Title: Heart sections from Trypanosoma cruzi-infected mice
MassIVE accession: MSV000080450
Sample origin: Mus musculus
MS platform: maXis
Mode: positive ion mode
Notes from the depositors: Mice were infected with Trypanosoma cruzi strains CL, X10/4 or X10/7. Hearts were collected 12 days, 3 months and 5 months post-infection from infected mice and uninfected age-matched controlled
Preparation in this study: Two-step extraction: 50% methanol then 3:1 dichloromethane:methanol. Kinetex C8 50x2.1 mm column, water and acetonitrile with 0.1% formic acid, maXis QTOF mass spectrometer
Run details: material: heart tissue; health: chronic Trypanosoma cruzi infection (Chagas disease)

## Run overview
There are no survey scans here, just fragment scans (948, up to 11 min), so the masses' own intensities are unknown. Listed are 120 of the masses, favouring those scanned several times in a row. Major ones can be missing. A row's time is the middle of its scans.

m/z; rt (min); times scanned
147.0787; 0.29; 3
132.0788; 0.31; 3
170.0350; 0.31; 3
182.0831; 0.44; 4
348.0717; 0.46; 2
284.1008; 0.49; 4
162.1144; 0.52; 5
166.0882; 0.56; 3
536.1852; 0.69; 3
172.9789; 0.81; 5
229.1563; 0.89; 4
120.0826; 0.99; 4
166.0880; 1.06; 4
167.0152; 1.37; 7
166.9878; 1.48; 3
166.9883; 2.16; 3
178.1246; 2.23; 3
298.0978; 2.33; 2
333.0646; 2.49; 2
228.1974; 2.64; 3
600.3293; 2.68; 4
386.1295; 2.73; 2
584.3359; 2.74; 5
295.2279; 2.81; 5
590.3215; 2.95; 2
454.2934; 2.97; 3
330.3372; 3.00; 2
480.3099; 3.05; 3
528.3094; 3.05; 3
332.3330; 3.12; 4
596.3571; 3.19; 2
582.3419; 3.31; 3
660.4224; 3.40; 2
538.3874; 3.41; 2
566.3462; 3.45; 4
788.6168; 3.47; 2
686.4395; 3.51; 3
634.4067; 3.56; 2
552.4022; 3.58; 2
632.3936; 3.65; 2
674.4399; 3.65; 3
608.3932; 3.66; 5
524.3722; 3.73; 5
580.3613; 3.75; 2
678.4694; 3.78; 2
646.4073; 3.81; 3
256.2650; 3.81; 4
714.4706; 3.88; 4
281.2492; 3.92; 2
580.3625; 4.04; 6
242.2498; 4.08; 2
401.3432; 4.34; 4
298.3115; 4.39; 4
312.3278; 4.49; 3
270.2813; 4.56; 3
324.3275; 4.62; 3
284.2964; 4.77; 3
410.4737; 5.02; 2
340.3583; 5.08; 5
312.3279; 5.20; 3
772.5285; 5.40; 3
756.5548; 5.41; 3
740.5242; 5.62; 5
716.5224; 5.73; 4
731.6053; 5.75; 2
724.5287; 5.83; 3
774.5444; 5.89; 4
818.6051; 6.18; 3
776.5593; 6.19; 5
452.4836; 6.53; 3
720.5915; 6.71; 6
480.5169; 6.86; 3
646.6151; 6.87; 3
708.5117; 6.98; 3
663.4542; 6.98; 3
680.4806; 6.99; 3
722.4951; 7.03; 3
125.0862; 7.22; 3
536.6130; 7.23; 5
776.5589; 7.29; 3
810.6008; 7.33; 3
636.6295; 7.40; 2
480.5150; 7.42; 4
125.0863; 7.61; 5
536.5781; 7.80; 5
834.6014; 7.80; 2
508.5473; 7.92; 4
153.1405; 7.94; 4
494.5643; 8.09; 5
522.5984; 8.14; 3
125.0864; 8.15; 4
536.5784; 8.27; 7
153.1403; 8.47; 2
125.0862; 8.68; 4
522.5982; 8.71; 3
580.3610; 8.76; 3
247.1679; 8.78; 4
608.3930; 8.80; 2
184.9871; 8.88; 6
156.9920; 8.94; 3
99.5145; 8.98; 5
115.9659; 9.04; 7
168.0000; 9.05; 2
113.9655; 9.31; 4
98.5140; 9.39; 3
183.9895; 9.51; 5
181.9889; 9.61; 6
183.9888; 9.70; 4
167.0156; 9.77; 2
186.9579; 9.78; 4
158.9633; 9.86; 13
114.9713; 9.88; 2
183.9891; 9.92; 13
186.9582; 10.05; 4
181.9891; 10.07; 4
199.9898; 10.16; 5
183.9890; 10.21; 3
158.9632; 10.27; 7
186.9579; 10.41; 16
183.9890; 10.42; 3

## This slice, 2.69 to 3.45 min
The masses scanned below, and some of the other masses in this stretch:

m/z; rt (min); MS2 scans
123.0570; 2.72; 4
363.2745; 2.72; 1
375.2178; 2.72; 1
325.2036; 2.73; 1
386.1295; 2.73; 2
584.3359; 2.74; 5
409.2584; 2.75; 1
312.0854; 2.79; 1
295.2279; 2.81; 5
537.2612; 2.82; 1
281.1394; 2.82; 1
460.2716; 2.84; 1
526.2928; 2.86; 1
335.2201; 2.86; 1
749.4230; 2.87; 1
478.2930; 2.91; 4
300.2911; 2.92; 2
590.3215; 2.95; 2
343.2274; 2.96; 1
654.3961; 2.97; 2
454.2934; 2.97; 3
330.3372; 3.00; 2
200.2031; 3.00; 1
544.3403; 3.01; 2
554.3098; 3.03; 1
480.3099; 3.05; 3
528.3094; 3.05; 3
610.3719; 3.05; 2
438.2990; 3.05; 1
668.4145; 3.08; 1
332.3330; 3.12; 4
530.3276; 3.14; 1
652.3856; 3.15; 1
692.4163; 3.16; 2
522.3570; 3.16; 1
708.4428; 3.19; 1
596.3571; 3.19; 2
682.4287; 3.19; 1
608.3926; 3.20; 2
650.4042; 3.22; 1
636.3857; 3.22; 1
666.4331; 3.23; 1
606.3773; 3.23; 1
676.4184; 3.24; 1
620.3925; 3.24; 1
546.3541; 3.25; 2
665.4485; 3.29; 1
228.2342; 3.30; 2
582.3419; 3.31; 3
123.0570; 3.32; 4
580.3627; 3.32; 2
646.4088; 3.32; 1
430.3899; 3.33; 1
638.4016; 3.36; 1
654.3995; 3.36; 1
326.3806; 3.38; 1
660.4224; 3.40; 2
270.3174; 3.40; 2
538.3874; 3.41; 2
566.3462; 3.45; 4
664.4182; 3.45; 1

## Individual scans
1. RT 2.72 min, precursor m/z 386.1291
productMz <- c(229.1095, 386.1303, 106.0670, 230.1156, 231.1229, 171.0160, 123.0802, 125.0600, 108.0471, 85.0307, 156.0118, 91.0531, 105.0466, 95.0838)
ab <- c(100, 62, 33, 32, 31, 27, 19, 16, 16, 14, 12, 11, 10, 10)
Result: Likely formula C18H19N5O3S ([M+H]+, ion C18H20N5O3S+).
Structure candidates for C18H19N5O3S [M+H]+, most likely first: 8% Nc1ccc(S(=O)(=O)Nc2nc3ccccc3nc2N2CCOCC2)cc1; 4% COc1ccc(C)c(Nc2nccnc2NS(=O)(=O)c2cccc(N)c2)c1; 88% none of these
Peak formulas, by exact mass: 108.0471: C3H10NOS+; 123.0802: C8H11O+; 125.0600: C7H9O2+; 156.0118: C6H6NO2S+; 229.1095: C12H13N4O+ (loss of C6H7NO2S); 231.1229: C12H15N4O+ (loss of C6H5NO2S); 386.1303: C18H20N5O3S+ precursor

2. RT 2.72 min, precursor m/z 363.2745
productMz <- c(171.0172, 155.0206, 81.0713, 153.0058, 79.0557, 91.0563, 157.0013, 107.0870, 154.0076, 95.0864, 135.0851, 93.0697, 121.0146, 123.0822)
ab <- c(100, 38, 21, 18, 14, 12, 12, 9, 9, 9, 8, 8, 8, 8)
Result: Small ions: 95.0864 C7H11+, 93.0697 C7H9+.

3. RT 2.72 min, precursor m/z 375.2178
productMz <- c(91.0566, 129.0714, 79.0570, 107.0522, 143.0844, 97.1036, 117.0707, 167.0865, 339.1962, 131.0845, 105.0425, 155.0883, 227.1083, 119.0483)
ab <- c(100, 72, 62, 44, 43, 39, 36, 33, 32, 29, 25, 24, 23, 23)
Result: Losses from the precursor: 2 H2O to 339.1962. Small ions: 117.0707 C9H9+.

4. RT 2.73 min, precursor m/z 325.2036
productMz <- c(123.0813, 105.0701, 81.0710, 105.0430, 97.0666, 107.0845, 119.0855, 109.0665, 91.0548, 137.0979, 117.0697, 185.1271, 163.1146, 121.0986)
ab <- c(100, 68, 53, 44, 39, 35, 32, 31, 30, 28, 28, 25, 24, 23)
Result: Small ions: 123.0813 C8H11O+, 119.0855 C9H11+, 117.0697 C9H9+, 105.0701 C8H9+, 91.0548 C7H7+. Possible markers: 91.0548 (benzyl or tropylium).

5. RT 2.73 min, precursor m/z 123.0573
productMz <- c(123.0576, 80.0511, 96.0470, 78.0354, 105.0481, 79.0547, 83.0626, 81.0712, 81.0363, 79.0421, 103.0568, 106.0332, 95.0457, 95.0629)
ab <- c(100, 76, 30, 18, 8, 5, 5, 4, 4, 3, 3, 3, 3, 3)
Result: Ion formula probably C4H12O2P+. May be an in-source fragment.

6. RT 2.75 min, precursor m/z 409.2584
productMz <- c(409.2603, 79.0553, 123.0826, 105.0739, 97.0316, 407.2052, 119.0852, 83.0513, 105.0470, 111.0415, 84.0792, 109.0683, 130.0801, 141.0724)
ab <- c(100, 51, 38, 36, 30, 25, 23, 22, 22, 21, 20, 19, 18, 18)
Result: Small ions: 119.0852 C9H11+, 79.0553 C6H7+.

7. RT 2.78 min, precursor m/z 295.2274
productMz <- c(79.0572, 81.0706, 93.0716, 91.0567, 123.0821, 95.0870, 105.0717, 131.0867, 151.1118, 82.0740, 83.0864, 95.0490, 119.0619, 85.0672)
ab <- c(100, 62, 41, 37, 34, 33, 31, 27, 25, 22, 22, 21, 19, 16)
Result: Composition C18H31O3+; not identified further. Much of the strong signal is not assigned to this ion.

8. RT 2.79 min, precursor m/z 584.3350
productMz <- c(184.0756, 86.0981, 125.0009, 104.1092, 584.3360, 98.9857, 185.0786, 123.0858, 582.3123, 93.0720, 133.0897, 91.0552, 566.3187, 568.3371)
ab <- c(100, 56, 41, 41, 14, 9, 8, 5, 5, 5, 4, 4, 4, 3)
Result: Likely the lipid PC 22:5 (C30H50NO8P, [M+H]+). A better scan would help confirm this.
Peak formulas, by exact mass: 184.0756: C12H10NO+; 584.3360: C30H51NO8P+ precursor

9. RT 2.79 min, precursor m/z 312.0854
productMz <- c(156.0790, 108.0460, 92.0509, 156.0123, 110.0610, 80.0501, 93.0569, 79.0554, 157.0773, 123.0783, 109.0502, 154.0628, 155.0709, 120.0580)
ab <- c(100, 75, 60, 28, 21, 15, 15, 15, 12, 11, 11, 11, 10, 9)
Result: Tentatively Sulfadimethoxine, COc1cc(NS(=O)(=O)c2ccc(N)cc2)nc(OC)n1 (C12H14N4O4S, [M+H]+). What was isolated is the M+1 isotope of that ion.

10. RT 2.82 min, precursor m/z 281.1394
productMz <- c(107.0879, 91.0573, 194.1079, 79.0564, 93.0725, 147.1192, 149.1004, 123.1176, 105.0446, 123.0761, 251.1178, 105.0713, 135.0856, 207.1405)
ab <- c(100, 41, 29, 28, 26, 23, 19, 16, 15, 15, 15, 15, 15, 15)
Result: Ion formula probably C15H21O5+. A better scan would help confirm this. Much of the strong signal is not assigned to this ion.

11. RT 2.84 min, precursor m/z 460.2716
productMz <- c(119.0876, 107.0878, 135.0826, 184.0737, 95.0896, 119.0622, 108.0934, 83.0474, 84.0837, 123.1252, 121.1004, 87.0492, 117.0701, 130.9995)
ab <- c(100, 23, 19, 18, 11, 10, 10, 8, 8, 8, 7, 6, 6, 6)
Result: Ion formula probably C26H38NO6+. Much of the strong signal is not assigned to this ion.

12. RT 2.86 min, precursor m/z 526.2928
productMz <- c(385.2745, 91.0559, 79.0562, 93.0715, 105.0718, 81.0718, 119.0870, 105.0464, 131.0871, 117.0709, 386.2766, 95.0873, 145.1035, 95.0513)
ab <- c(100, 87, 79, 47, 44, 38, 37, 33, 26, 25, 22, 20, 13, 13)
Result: Ion formula probably C27H45NO7P+. A better scan would help confirm this.

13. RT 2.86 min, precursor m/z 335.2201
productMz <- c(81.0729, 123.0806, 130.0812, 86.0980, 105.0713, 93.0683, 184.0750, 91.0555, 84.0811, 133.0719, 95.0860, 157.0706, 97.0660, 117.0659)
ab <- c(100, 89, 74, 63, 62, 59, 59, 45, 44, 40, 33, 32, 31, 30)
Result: Small ions: 117.0659 C4H9N2O2+, 95.0860 C7H11+, 84.0811 C5H10N+. Possible markers: 84.0811 (lysine or pipecolate immonium).

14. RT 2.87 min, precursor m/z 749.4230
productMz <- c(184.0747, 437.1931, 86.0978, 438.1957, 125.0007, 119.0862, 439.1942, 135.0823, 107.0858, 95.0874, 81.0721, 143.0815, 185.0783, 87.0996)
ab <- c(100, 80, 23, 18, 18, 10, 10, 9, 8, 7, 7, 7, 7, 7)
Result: Small ions: 143.0815 C6H11N2O2+, 119.0862 C9H11+, 107.0858 C8H11+.

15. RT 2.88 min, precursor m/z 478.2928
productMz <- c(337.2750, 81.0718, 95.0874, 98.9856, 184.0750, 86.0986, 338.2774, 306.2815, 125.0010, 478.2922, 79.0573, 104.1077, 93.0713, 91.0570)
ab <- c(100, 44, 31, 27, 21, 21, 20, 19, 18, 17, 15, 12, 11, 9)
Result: Composition C23H45NO7P+; not identified further.

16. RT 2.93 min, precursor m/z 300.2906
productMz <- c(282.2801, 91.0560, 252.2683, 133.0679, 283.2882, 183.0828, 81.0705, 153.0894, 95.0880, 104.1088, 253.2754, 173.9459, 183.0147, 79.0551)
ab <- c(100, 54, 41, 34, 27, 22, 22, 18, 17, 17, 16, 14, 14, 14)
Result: Composition C18H38NO2+; not identified further. Much of the strong signal is not assigned to this ion.

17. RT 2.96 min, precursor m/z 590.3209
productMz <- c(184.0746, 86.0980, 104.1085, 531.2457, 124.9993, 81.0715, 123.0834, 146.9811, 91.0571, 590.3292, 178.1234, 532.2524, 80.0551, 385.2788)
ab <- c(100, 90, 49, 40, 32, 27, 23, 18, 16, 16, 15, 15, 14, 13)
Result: Ion formula probably C30H50NNaO7P+. A better scan would help confirm this.

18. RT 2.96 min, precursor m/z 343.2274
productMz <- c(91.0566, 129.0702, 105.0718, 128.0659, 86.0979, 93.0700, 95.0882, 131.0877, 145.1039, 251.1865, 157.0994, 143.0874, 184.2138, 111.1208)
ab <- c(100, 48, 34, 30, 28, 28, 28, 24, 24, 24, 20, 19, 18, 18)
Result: Small ions: 129.0702 C10H9+, 93.0700 C7H9+.

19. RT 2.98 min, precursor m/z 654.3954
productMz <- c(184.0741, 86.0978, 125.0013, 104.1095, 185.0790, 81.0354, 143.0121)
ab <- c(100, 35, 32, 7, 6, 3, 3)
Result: Ion formula probably C31H61NO11P+. This ion alone may not settle the call.
Peak formulas, by exact mass: 184.0741: C5H15NO4P+

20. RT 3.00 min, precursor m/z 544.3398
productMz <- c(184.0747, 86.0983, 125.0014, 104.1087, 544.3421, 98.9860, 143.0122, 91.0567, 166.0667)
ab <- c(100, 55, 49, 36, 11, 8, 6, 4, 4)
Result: Composition C28H51NO7P+; not identified further. A better scan would help confirm this.

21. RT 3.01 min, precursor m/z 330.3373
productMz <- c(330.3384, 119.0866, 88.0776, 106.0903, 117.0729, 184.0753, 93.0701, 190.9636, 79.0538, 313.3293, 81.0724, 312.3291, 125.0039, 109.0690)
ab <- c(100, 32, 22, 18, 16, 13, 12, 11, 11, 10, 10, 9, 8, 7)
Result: Small ions: 119.0866 C9H11+, 93.0701 C7H9+, 79.0538 C6H7+.

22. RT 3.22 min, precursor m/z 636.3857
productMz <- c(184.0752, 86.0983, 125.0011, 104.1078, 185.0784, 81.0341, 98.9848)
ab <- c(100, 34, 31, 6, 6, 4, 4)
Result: Ion formula probably C31H59NO10P+.
Peak formulas, by exact mass: 104.1078: C5H14NO+; 184.0752: C12H10NO+

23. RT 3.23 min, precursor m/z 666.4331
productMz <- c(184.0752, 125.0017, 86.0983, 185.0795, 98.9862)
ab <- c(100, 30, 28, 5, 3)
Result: A weak lead: PC 25:1;O2, C33H64NO10P, [M+H]+.
Peak formulas, by exact mass: 184.0752: C12H10NO+

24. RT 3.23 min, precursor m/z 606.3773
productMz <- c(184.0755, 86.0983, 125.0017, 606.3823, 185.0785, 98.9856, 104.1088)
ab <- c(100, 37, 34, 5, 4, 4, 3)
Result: A weak lead: PC 22:2;O, C30H56NO9P, [M+H]+.
Peak formulas, by exact mass: 184.0755: C12H10NO+; 606.3823: C30H57NO9P+ precursor

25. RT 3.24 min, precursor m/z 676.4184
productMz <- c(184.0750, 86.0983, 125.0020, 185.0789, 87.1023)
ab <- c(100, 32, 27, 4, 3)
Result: A weak lead: PC 26:3;O2, C34H62NO10P, [M+H]+.
Peak formulas, by exact mass: 184.0750: C12H10NO+

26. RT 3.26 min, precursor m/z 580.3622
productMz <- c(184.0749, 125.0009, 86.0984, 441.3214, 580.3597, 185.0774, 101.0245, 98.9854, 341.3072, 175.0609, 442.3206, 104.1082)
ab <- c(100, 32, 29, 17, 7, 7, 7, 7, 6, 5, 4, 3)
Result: Likely formula C28H54NO9P ([M+H]+, ion C28H55NO9P+). Class: Glycerophospholipids.
Peak formulas, by exact mass: 175.0609: C7H11O5+; 184.0749: C12H10NO+; 341.3072: C21H41O3+; 441.3214: C25H45O6+ (loss of C3H10NO3P); 580.3597: C28H55NO9P+ precursor

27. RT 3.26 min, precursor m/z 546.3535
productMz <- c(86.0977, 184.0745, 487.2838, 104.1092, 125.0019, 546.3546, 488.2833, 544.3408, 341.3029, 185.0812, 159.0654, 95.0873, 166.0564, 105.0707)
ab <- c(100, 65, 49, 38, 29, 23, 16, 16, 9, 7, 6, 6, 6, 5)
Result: Composition C26H54NNaO7P+; not identified further. A better scan would help confirm this.

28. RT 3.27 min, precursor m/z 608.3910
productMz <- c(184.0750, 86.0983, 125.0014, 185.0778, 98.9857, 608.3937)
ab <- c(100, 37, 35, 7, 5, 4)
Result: Composition C30H59NO9P+; not identified further. Class: Glycerophospholipids. A better scan would help confirm this.
Peak formulas, by exact mass: 184.0750: C12H10NO+; 608.3937: C30H59NO9P+ precursor

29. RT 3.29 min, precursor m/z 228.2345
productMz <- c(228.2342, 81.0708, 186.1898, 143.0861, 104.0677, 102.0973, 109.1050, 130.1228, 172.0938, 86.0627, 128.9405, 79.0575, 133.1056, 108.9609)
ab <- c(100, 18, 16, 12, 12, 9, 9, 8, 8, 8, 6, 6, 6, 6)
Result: Not annotated.

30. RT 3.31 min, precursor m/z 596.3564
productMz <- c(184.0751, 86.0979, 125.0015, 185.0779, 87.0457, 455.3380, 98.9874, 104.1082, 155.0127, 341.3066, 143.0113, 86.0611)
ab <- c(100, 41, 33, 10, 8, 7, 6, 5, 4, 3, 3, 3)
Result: Composition C28H55NO10P+; not identified further. Class: Glycerophospholipids. A better scan would help confirm this.
Peak formulas, by exact mass: 184.0751: C12H10NO+; 455.3380: C26H47O6+ (loss of C2H8NO4P)

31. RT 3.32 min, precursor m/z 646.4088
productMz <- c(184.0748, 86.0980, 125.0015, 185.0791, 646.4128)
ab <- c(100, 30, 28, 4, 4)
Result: Ion formula probably C33H61NO9P+.
Peak formulas, by exact mass: 184.0748: C12H10NO+; 646.4128: C33H61NO9P+ precursor

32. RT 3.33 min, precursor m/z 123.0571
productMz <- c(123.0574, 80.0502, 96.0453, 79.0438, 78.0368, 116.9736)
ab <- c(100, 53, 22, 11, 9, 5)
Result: Losses from the precursor: HCN to 96.0453, HNCO to 80.0502, CH3NO to 78.0368. Small ions: 96.0453 C5H6NO+, 80.0502 C5H6N+.

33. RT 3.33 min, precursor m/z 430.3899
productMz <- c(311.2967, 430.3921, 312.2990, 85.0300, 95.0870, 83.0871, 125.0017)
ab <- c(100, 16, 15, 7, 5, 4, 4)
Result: Candidate ion formulas, none certain: C25H52NO4+, score 0.61.

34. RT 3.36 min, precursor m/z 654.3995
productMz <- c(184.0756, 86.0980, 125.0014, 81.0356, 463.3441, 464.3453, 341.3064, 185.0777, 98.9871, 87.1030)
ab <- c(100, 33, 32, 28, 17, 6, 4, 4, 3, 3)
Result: Ion formula probably C31H61NO11P+. This ion alone may not settle the call.
Peak formulas, by exact mass: 184.0756: C12H10NO+; 463.3441: C28H47O5+

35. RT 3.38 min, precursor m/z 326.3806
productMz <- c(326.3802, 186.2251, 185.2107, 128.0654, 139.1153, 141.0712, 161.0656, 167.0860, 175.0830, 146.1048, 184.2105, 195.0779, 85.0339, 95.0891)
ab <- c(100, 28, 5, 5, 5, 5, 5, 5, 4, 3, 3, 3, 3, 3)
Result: Composition C22H48N+; not identified further. A better scan would help confirm this.

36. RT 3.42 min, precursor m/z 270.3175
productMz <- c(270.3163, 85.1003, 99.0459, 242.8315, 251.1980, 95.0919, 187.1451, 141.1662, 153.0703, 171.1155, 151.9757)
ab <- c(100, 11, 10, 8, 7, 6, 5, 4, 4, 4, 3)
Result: Ion formula probably C18H40N+. A better scan would help confirm this.

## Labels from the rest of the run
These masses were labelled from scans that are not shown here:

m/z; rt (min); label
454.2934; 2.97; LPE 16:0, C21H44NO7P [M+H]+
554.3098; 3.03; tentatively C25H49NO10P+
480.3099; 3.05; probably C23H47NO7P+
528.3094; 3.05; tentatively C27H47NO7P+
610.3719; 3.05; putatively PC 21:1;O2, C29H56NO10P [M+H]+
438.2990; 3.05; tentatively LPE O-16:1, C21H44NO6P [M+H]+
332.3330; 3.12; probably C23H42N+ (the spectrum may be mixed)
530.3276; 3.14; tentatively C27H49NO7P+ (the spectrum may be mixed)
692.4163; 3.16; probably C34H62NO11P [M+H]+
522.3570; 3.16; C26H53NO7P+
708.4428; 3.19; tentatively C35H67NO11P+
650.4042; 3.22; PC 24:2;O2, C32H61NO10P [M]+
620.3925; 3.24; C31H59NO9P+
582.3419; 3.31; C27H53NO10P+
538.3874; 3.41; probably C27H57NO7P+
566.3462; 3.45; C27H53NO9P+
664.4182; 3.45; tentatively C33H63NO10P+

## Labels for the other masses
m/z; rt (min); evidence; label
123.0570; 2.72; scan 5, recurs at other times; tentatively C4H12O2P+ (perhaps background, or a peak's tail)
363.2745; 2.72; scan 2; not assigned
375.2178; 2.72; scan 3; not assigned
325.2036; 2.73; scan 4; not assigned
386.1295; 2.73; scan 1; probably C18H19N5O3S [M+H]+
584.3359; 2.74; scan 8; likely PC 22:5, C30H50NO8P [M+H]+
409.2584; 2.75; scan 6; not assigned
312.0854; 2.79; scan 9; perhaps an isotope peak of C12H15N4O4S+
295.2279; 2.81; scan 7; probably C18H31O3+ (the spectrum may be mixed)
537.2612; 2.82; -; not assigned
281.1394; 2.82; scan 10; tentatively C15H21O5+ (the spectrum may be mixed)
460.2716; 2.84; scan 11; tentatively C26H38NO6+ (the spectrum may be mixed)
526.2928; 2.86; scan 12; tentatively C27H45NO7P+
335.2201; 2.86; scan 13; not assigned
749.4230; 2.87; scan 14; not assigned
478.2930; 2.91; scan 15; probably C23H45NO7P+
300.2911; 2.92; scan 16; probably C18H38NO2+ (the spectrum may be mixed)
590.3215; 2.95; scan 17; tentatively C30H50NNaO7P+
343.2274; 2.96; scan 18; not assigned
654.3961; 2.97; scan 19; tentatively C31H61NO11P+
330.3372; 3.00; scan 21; not assigned
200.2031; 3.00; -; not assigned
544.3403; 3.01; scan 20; probably C28H51NO7P+
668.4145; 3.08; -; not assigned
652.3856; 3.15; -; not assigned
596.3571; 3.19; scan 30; probably C28H55NO10P+
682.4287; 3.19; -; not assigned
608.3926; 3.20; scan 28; probably C30H59NO9P+
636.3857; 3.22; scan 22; tentatively C31H59NO10P+
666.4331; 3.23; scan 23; tentatively PC 25:1;O2, C33H64NO10P [M+H]+
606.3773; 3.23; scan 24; tentatively PC 22:2;O, C30H56NO9P [M+H]+
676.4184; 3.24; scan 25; tentatively PC 26:3;O2, C34H62NO10P [M+H]+
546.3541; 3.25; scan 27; probably C26H54NNaO7P+
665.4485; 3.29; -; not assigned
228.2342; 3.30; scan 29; not assigned
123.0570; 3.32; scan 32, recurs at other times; not assigned (perhaps background, or a peak's tail)
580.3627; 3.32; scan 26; probably C28H54NO9P [M+H]+
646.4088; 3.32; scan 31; tentatively C33H61NO9P+
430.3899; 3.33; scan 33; not assigned
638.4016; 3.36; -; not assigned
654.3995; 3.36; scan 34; tentatively C31H61NO11P+
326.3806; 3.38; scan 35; probably C22H48N+
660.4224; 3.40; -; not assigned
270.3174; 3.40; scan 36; tentatively C18H40N+